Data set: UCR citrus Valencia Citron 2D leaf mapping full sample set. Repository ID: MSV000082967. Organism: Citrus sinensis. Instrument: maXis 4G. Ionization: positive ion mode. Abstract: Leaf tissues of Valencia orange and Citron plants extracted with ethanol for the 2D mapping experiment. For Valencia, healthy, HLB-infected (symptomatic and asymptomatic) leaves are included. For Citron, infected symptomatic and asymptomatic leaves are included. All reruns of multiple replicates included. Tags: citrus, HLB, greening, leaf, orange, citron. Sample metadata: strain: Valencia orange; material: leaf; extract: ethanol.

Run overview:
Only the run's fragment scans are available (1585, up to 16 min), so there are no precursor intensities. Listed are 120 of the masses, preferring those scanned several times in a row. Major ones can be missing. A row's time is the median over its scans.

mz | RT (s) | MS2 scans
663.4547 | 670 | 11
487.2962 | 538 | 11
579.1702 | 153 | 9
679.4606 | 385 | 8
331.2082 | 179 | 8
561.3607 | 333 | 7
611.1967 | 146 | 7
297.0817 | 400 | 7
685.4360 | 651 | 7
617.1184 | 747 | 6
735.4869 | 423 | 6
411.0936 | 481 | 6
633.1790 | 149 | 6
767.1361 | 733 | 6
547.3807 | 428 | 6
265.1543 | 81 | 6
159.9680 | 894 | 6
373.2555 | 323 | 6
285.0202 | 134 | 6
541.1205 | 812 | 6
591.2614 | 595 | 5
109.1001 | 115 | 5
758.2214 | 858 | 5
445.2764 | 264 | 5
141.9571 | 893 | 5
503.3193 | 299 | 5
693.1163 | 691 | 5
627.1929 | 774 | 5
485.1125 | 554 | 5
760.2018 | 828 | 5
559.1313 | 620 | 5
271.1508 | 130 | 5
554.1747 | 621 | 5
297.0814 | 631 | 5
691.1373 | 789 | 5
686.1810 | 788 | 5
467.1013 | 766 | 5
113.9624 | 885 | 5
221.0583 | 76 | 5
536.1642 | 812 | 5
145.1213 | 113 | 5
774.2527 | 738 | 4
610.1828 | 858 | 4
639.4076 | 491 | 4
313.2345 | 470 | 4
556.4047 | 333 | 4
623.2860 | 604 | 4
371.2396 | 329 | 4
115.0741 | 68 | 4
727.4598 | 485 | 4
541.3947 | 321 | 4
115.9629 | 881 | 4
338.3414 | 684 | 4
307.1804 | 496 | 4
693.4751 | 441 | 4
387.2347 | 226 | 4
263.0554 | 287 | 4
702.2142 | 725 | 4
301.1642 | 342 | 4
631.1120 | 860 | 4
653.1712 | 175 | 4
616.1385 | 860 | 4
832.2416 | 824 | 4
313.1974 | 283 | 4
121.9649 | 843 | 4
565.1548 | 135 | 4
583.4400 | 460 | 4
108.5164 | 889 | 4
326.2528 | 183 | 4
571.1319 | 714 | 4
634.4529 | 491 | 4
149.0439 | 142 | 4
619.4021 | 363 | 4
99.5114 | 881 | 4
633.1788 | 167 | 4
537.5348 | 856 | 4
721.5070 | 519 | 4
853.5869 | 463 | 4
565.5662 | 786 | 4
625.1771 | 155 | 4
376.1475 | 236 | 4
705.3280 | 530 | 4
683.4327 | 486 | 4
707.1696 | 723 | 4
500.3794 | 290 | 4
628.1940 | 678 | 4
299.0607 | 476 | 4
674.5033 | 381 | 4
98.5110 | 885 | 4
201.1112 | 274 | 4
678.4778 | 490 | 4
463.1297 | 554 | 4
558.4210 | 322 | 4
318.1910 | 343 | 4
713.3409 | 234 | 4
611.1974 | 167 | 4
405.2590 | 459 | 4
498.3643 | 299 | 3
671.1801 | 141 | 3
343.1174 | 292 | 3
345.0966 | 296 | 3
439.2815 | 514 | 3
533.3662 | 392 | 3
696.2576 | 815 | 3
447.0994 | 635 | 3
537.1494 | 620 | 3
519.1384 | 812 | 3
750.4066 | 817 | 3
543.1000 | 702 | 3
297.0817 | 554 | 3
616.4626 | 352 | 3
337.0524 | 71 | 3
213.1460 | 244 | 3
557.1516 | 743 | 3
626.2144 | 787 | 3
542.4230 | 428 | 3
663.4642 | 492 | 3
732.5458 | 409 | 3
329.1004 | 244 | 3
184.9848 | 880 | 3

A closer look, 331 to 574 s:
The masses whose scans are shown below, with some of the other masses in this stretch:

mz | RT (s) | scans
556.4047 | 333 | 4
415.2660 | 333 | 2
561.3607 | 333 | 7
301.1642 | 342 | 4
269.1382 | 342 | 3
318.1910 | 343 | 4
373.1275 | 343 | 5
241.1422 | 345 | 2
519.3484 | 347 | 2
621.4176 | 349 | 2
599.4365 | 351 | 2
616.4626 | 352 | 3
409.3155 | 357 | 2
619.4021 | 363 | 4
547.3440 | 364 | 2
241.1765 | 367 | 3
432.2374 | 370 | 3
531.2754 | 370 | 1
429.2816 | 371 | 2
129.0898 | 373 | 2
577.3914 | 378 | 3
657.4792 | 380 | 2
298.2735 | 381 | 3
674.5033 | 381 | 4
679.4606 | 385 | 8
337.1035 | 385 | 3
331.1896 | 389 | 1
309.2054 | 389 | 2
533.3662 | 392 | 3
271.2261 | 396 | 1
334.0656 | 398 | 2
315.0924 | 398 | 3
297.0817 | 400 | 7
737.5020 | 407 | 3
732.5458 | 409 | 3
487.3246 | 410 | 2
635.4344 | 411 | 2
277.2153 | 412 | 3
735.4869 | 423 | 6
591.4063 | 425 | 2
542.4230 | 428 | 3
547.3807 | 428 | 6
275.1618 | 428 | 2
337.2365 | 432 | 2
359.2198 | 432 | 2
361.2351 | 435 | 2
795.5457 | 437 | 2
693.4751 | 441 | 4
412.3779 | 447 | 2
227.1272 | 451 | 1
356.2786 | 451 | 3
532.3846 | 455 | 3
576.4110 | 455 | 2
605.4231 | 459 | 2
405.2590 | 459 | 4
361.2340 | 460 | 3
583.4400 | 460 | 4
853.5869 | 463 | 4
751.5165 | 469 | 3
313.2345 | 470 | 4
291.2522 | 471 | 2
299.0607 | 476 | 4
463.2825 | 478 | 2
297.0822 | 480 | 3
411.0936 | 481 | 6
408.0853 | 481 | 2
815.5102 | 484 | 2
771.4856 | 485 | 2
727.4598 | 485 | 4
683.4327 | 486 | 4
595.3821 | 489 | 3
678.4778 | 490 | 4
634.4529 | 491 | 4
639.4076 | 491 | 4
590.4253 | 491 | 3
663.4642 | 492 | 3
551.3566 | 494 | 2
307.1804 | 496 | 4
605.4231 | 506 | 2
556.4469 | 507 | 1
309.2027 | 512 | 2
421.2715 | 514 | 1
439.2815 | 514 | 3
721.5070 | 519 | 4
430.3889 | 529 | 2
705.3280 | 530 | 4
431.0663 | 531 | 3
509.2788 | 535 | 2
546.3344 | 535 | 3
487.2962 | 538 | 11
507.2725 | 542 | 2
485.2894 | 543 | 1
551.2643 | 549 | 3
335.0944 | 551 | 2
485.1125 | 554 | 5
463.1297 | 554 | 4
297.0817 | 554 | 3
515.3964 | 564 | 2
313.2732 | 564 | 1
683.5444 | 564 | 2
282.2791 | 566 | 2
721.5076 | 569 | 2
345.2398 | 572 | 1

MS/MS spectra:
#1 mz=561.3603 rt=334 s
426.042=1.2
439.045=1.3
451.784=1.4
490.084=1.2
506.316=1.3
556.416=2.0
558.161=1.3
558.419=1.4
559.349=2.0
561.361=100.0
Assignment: Tentative composition C27H54NaO10+. This ion alone may not settle the call.

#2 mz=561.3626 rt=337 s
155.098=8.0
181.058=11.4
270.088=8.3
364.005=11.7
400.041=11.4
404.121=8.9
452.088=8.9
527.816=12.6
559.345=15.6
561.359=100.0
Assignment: Tentative composition C27H54NaO10+. This ion alone may not settle the call.

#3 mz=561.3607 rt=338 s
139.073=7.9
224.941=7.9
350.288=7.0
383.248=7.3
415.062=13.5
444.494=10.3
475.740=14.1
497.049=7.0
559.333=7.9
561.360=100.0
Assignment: Tentative composition C27H54NaO10+. This ion alone may not settle the call.

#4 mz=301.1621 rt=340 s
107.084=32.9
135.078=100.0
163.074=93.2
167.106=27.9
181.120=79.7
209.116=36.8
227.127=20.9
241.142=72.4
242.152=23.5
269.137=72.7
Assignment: C15H25O6+; most likely C15H24O6 as [M+H]+. No structure assigned. Estimated probability 0.95.
Peak formulas, by exact mass:
269.137 = C14H21O5+ loss of CH4O
241.142 = C13H21O4+ loss of C2H4O2
227.127 = C12H19O4+ loss of C3H6O2
209.116 = C12H17O3+ loss of C3H8O3
181.120 = C11H17O2+
167.106 = C10H15O2+
163.074 = C10H11O2+
107.084 = C8H11+

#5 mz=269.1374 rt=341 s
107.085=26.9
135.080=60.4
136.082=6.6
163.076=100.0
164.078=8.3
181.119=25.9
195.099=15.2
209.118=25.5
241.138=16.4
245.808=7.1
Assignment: C14H21O5+; most likely C14H20O5 as [M+H]+. No structure assigned. A better scan would help confirm this. Estimated probability 0.76.
Peak formulas, by exact mass:
209.118 = C12H17O3+ loss of C2H4O2
163.076 = C10H11O2+
135.080 = C9H11O+
107.085 = C8H11+

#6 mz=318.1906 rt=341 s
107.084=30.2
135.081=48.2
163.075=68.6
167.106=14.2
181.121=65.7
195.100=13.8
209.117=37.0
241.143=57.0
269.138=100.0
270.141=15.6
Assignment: Appears at about the same time as scan 4, and the two masses fit one molecule, C15H24O6, as [M+H]+ there and [M+NH4]+ here. The ion is then C15H28NO6+.
Peak formulas, by exact mass:
269.138 = C14H21O5+
241.143 = C13H21O4+ loss of C2H7NO2
209.117 = C12H17O3+
181.121 = C11H17O2+
167.106 = C10H15O2+
163.075 = C10H11O2+
135.081 = C9H11O+
107.084 = C8H11+

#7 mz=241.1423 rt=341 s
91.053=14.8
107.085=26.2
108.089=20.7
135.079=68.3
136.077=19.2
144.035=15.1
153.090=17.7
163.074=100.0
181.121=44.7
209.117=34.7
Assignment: Tentative composition C13H21O4+. Estimated probability 0.55.
Candidates for C13H20O4 [M+H]+, with the chance of each:
CC(C)OC(=O)C1C(C)CC2(C)CC1C(=O)O2 (7%)
Phomopsiketone D, CCCC1CC2=C(C(O)CCC2=O)C(OC)O1 (3%)
something else (90%)
Peak formulas, by exact mass:
209.117 = C12H17O3+ loss of CH4O
181.121 = C11H17O2+ loss of C2H4O2
163.074 = C10H11O2+
153.090 = C9H13O2+ loss of C4H8O2
135.079 = C9H11O+
107.085 = C8H11+
91.053 = C7H7+

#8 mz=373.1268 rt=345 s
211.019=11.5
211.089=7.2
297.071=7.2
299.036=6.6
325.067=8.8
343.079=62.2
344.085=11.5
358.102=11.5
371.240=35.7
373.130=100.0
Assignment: [M+H]+ of C20H20O7; a weak lead is Tangeritin, COc1ccc(-c2cc(=O)c3c(OC)c(OC)c(OC)c(OC)c3o2)cc1 or something close to it.

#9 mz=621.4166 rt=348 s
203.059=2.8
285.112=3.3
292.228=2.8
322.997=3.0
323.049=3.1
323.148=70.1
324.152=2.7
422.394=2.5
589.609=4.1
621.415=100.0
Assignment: Composition C30H62NaO11+; not identified further. This ion alone may not settle the call.

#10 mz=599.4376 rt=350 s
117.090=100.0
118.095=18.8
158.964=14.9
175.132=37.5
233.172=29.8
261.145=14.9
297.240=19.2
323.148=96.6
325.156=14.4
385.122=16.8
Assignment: Tentative composition C30H63O11+.

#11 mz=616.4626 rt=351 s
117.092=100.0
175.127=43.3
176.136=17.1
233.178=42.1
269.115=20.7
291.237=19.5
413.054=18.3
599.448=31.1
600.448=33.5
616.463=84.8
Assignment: Tentative composition C30H66NO11+. This ion alone may not settle the call.

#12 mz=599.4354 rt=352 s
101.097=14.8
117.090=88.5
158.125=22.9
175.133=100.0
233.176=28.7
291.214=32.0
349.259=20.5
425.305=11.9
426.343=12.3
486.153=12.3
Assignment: Tentatively PPG (10), CC(O)COC(C)COC(C)COC(C)COC(C)COC(C)COC(C)COC(C)COC(C)COC(C)CO (C30H62O11, [M+H]+). Estimated probability 0.51. Likely class: Organooxygen compounds.
Candidates for C30H62O11 [M+H]+, with the chance of each:
PPG (10), CC(O)COC(C)COC(C)COC(C)COC(C)COC(C)COC(C)COC(C)COC(C)COC(C)CO (51%)
CC(O)COC(C)COC(C)COC(C)COC(C)COCC(C)OCC(C)OCC(C)OCC(C)OCC(C)O (19%)
something else (30%)
Peak formulas, by exact mass:
349.259 = C18H37O6+
291.214 = C15H31O5+
233.176 = C12H25O4+
175.133 = C9H19O3+
117.090 = C6H13O2+

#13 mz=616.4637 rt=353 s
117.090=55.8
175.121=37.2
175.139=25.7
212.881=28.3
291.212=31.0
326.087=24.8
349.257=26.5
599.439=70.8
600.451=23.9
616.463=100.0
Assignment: Elutes with scan 12, and together they fit one molecule, C30H62O11, as [M+H]+ there and [M+NH4]+ here. The ion is then C30H66NO11+.

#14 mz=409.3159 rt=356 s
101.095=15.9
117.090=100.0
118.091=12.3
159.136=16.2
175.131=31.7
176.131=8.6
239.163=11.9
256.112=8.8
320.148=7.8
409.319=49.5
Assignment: C21H45O7+; most likely C21H44O7 as [M+H]+. No structure assigned. Estimated probability 0.72.
Candidates for C21H44O7 [M+H]+, with the chance of each:
CC(O)COC(C)COC(C)COC(C)COC(C)COC(C)COC(C)C (in silico) (11%)
CC(C)OC(C)COC(C)COC(C)COC(C)COC(C)COC(C)CO (5%)
CC(CO)OCC(C)OCCCCCCOC(C)COC(C)COC(C)CO (3%)
something else (81%)
Peak formulas, by exact mass:
409.319 = C21H45O7+ precursor
117.090 = C6H13O2+
101.095 = C6H13O+

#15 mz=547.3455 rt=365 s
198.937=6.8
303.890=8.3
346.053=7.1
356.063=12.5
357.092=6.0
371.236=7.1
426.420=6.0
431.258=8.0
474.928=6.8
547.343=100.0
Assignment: Tentative composition C26H52NaO10+. This ion alone may not settle the call.

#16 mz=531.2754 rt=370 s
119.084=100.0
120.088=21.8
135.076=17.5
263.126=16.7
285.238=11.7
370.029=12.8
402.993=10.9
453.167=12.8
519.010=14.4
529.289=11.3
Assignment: No confident formula. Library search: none.

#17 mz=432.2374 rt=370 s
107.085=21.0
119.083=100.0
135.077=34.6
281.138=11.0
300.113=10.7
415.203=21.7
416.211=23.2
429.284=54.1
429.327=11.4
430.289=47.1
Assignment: Tentative composition C24H34NO6+. A better scan would help confirm this. Much of the strong signal is not assigned to this ion.

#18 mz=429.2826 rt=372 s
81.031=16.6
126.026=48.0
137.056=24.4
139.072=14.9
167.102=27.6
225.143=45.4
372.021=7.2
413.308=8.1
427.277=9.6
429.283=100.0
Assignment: No confident formula. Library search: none.

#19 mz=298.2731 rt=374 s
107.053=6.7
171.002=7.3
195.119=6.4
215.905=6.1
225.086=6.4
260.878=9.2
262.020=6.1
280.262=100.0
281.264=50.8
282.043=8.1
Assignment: C18H36NO2+; most likely C18H35NO2 as [M+H]+. No structure assigned. Estimated probability 0.88.
Peak formulas, by exact mass:
280.262 = C18H34NO+ loss of H2O

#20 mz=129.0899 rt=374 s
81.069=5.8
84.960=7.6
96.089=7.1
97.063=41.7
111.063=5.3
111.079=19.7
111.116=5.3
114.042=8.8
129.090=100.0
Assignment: Tentative composition C7H13O2+. A better scan would help confirm this.

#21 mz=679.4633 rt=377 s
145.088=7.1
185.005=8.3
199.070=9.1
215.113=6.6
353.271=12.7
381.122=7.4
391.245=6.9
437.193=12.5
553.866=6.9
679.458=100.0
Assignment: Tentative composition C33H68NaO12+. This ion alone may not settle the call.

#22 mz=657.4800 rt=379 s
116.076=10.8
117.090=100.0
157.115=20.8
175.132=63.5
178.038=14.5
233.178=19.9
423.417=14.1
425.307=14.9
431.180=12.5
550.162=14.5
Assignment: [M+H]+ of C33H68O12, probably PPG (11), CC(O)COC(C)COC(C)COC(C)COC(C)COC(C)COC(C)COC(C)COC(C)COC(C)COC(C)CO. Estimated probability 0.85. Likely class: Organooxygen compounds.
Candidates for C33H68O12 [M+H]+, with the chance of each:
PPG (11), CC(O)COC(C)COC(C)COC(C)COC(C)COC(C)COC(C)COC(C)COC(C)COC(C)COC(C)CO (85%)
something else (15%)
Peak formulas, by exact mass:
425.307 = C21H45O8+
175.132 = C9H19O3+
117.090 = C6H13O2+

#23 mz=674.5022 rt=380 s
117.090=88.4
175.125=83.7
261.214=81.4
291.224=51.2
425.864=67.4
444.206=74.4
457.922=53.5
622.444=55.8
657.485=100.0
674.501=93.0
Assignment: Elutes with scan 22, and the two masses fit one molecule, C33H68O12, as [M+H]+ there and [M+NH4]+ here. The ion is then C33H72NO12+.

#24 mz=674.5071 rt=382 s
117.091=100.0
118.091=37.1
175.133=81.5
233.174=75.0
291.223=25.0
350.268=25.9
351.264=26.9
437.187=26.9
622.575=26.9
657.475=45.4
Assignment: Appears at about the same time as scan 22, and the two masses fit one molecule, C33H68O12, as [M+H]+ there and [M+NH4]+ here. That would make the ion C33H72NO12+.

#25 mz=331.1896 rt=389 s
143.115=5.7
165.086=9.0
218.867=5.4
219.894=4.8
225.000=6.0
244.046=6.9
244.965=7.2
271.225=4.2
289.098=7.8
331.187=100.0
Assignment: Tentative composition C18H28NaO4+. This ion alone may not settle the call.

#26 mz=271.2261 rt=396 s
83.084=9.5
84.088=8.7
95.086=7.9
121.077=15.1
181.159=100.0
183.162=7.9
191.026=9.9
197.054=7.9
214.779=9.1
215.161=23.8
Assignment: Fragments with one fitting formula: 95.086 C7H11+, 83.084 C6H11+. Ranked ion formulas (unconfirmed): C16H31O3+ 0.29. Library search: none.

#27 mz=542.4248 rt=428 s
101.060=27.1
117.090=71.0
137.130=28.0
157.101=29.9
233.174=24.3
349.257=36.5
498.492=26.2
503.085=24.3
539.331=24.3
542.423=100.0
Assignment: Tentative composition C27H60NO9+. This ion alone may not settle the call.

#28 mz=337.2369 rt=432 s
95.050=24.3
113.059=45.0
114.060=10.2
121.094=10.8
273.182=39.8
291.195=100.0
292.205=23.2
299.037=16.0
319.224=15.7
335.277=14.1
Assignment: Composition C20H33O4+; not identified further. Estimated probability 0.99.
Peak formulas, by exact mass:
319.224 = C20H31O3+ loss of H2O
291.195 = C18H27O3+ loss of C2H6O
273.182 = C18H25O2+
113.059 = C6H9O2+

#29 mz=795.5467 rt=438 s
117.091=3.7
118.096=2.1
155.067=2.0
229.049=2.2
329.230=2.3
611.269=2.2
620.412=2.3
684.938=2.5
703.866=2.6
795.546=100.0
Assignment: Tentative composition C39H80NaO14+. This ion alone may not settle the call.

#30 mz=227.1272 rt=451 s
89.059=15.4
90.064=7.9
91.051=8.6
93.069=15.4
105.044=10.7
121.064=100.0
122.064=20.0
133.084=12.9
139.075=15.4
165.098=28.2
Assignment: Tentative composition C12H19O4+. Estimated probability 0.69.
Peak formulas, by exact mass:
139.075 = C8H11O2+ loss of C4H8O2
133.084 = C6H13O3+ loss of C6H6O
121.064 = C8H9O+
93.069 = C7H9+
89.059 = C4H9O2+

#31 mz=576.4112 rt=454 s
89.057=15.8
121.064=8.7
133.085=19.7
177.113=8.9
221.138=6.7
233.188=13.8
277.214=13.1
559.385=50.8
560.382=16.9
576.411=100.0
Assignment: Composition C30H58NO9+; not identified further. Estimated probability 1.00. Likely class: Benzene and substituted derivatives.
Peak formulas, by exact mass:
576.411 = C30H58NO9+ precursor
560.382 = C29H54NO9+ loss of CH4
559.385 = C30H55O9+ loss of NH3
277.214 = C18H29O2+
233.188 = C16H25O+
221.138 = C10H21O5+
177.113 = C8H17O4+
133.085 = C6H13O3+
121.064 = C8H9O+

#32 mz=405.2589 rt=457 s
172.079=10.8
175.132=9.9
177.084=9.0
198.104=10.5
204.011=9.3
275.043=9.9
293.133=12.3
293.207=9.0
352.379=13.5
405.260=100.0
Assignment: Tentative composition C22H38NaO5+. This ion alone may not settle the call.

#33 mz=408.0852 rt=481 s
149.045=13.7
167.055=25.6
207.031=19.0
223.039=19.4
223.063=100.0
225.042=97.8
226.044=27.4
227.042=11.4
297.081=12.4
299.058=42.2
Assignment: Likely siloxane background ion. Estimated probability 0.95.

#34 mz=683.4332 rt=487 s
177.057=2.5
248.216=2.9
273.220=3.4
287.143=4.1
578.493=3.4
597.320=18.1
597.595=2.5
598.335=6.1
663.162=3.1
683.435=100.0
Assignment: C35H64NaO11+; most likely C35H64O11 as [M+Na]+. No structure assigned. This ion alone may not settle the call. Estimated probability 0.91.
Peak formulas, by exact mass:
683.435 = C35H64NaO11+ precursor
597.320 = C29H50NaO11+ loss of C6H14

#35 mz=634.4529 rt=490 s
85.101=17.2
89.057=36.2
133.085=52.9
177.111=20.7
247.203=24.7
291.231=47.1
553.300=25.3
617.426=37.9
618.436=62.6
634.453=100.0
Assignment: Composition C33H64NO10+; not identified further. Estimated probability 0.97.
Peak formulas, by exact mass:
634.453 = C33H64NO10+ precursor
617.426 = C33H61O10+ loss of NH3
291.231 = C19H31O2+
247.203 = C17H27O+
177.111 = C8H17O4+
133.085 = C6H13O3+
85.101 = C6H13+

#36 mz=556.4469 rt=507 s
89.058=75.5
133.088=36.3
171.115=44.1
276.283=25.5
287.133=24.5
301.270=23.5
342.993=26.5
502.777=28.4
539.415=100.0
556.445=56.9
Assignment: Tentative composition C28H62NO9+. A better scan would help confirm this. Much of the strong signal is not assigned to this ion.

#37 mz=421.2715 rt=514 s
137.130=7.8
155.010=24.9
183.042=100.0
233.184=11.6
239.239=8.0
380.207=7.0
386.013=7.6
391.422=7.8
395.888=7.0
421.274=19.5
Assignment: Composition C21H42O6P+; not identified further. This ion alone may not settle the call. Estimated probability 0.92.
Peak formulas, by exact mass:
421.274 = C21H42O6P+ precursor
155.010 = C3H8O5P+

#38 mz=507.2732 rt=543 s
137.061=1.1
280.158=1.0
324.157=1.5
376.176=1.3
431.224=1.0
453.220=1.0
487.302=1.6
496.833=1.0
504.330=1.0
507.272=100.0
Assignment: Tentative composition C29H40NaO6+. This ion alone may not settle the call.

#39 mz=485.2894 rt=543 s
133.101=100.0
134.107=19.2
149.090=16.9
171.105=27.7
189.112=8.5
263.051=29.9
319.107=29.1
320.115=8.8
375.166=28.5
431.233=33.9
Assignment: [M+H]+ of C29H40O6, probably CCCc1ccc(C2OC(C(O)CO)C3OC(c4ccc(CCC)cc4)OC(CCC)C3O2)cc1. Much of the strong signal is not assigned to this ion.

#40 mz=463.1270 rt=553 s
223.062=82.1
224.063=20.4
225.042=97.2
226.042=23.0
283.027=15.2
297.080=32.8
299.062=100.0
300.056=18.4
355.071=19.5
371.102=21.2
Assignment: Likely siloxane background ion. Estimated probability 0.92.

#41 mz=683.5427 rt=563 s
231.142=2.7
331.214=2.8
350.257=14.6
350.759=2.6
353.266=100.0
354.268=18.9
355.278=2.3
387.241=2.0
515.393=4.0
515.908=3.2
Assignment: Composition C38H76NaO8+; not identified further. Estimated probability 0.99.

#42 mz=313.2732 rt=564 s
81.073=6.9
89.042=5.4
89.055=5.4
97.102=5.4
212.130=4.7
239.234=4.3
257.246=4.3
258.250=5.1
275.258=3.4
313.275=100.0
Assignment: Tentative composition C19H37O3+.

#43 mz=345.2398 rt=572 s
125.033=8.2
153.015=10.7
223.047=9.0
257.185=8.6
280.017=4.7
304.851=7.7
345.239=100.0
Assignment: Composition C20H34NaO3+; not identified further. This ion alone may not settle the call.

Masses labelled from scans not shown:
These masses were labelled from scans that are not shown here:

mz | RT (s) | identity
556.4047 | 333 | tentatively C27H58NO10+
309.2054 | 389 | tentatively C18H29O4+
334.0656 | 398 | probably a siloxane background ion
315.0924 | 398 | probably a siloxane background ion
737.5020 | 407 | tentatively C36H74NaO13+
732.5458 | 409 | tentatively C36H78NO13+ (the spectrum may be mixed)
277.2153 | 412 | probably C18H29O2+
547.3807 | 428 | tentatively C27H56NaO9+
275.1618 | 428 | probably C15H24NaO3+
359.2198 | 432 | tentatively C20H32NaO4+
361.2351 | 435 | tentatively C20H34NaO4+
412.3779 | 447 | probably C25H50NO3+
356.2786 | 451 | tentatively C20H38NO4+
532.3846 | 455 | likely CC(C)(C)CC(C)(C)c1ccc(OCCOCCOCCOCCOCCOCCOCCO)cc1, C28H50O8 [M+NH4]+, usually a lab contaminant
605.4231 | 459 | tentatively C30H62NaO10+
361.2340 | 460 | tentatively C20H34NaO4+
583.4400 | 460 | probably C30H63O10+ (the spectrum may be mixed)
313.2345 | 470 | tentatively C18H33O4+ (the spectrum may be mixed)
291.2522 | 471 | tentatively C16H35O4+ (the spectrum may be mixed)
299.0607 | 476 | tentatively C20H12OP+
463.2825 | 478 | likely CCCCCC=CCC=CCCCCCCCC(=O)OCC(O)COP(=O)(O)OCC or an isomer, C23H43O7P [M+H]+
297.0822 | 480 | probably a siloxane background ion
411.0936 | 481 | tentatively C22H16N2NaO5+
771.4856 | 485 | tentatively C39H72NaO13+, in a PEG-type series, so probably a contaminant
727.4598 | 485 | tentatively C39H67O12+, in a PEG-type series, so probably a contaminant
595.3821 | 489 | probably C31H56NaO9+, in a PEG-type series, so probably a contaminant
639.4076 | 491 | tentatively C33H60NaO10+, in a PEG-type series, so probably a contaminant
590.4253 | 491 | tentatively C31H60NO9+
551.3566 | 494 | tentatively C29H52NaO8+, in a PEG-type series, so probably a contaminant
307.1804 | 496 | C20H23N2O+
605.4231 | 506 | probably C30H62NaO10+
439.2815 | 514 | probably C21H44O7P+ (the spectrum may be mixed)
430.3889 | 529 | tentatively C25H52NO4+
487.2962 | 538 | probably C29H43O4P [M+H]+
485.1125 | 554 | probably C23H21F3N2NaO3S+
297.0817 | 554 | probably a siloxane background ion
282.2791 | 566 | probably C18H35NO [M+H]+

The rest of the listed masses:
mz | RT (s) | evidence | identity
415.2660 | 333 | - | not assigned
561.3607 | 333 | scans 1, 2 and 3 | tentatively C27H54NaO10+
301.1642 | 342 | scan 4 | probably C15H24O6 [M+H]+
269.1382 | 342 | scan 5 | probably C14H20O5 [M+H]+
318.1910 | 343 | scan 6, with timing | probably [M+NH4]+ of the molecule that gives 301.1642 (C15H24O6)
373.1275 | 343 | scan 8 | tentatively Tangeritin or an isomer, C20H20O7 [M+H]+
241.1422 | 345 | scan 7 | tentatively C13H21O4+
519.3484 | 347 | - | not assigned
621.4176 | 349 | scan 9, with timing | probably [M+Na]+ of the molecule that gives 599.4365 (tentatively PPG (10)), usually a lab contaminant
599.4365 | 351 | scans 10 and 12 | tentatively PPG (10), C30H62O11 [M+H]+, usually a lab contaminant
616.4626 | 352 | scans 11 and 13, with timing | probably [M+NH4]+ of the molecule that gives 599.4365 (tentatively PPG (10)), usually a lab contaminant
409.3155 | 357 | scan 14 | probably C21H44O7 [M+H]+
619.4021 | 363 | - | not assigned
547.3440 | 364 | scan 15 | tentatively C26H52NaO10+
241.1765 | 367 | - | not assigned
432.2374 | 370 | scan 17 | tentatively C24H34NO6+ (the spectrum may be mixed)
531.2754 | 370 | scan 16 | not assigned
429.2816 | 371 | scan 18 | not assigned
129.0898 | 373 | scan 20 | tentatively C7H13O2+
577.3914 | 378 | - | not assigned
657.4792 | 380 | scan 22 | likely PPG (11), C33H68O12 [M+H]+, usually a lab contaminant
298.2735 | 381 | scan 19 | probably C18H35NO2 [M+H]+
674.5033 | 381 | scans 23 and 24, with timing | probably [M+NH4]+ of the molecule that gives 657.4792 (likely PPG (11)), usually a lab contaminant
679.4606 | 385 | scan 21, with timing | probably [M+Na]+ of the molecule that gives 657.4792 (likely PPG (11)), usually a lab contaminant
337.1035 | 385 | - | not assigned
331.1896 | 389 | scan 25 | tentatively C18H28NaO4+
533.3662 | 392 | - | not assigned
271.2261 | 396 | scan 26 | not assigned
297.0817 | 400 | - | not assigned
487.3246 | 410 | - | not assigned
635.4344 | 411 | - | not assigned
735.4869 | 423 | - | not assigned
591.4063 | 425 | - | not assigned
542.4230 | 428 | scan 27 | tentatively C27H60NO9+
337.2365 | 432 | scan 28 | C20H33O4+
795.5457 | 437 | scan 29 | tentatively C39H80NaO14+
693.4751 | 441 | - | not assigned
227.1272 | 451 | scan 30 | tentatively C12H19O4+
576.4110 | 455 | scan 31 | C30H58NO9+
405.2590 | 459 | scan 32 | tentatively C22H38NaO5+
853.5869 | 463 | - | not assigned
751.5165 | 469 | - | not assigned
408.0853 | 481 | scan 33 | probably a siloxane background ion
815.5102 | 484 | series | likely a PEG-type polymer or detergent, in a series 44.026 Da apart in neutral mass
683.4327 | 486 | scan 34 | probably C35H64O11 [M+Na]+, in a PEG-type series, so probably a contaminant
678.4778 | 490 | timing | probably [M+NH4]+ of the molecule that gives 683.4327 (C35H64O11), in a PEG-type series, so probably a contaminant
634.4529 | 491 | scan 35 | C33H64NO10+
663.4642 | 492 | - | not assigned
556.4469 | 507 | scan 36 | tentatively C28H62NO9+ (the spectrum may be mixed)
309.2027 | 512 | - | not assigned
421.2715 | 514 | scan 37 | probably C21H42O6P+
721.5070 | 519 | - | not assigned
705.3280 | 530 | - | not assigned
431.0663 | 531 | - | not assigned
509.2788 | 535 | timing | probably [M+Na]+ of the molecule that gives 487.2962 (C29H43O4P)
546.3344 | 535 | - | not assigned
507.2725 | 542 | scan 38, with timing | probably [M+Na]+ of the molecule that gives 485.2894 (C29H40O6)
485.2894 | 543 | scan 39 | likely CCCc1ccc(C2OC(C(O)CO)C3OC(c4ccc(CCC)cc4)OC(CCC)C3O2)cc1, C29H40O6 [M+H]+ (the spectrum may be mixed)
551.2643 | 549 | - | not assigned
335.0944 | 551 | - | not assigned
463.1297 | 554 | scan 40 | probably a siloxane background ion
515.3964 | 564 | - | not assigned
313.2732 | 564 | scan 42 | tentatively C19H37O3+
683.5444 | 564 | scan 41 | C38H76NaO8+
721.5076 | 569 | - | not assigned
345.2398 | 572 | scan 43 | probably C20H34NaO3+

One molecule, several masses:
- At 342 s, 2 masses probably come from one molecule, C15H24O6: 301.1642 [M+H]+ and 318.1910 [M+NH4]+.
- At 351 s, 3 masses probably come from one molecule, tentatively PPG (10) (C30H62O11), usually a lab contaminant: 599.4365 [M+H]+, 621.4176 [M+Na]+ and 616.4626 [M+NH4]+.
- At 380 s, 3 masses probably come from one molecule, likely PPG (11) (C33H68O12), usually a lab contaminant: 657.4792 [M+H]+, 679.4606 [M+Na]+ and 674.5033 [M+NH4]+.
- At 486 s, 2 masses probably come from one molecule, C35H64O11, in a PEG-type series, so probably a contaminant: 683.4327 [M+Na]+ and 678.4778 [M+NH4]+.
- At 538 s, 2 masses probably come from one molecule, C29H43O4P: 487.2962 [M+H]+ and 509.2788 [M+Na]+.
- At 543 s, 2 masses probably come from one molecule, likely CCCc1ccc(C2OC(C(O)CO)C3OC(c4ccc(CCC)cc4)OC(CCC)C3O2)cc1 (C29H40O6): 485.2894 [M+H]+ and 507.2725 [M+Na]+.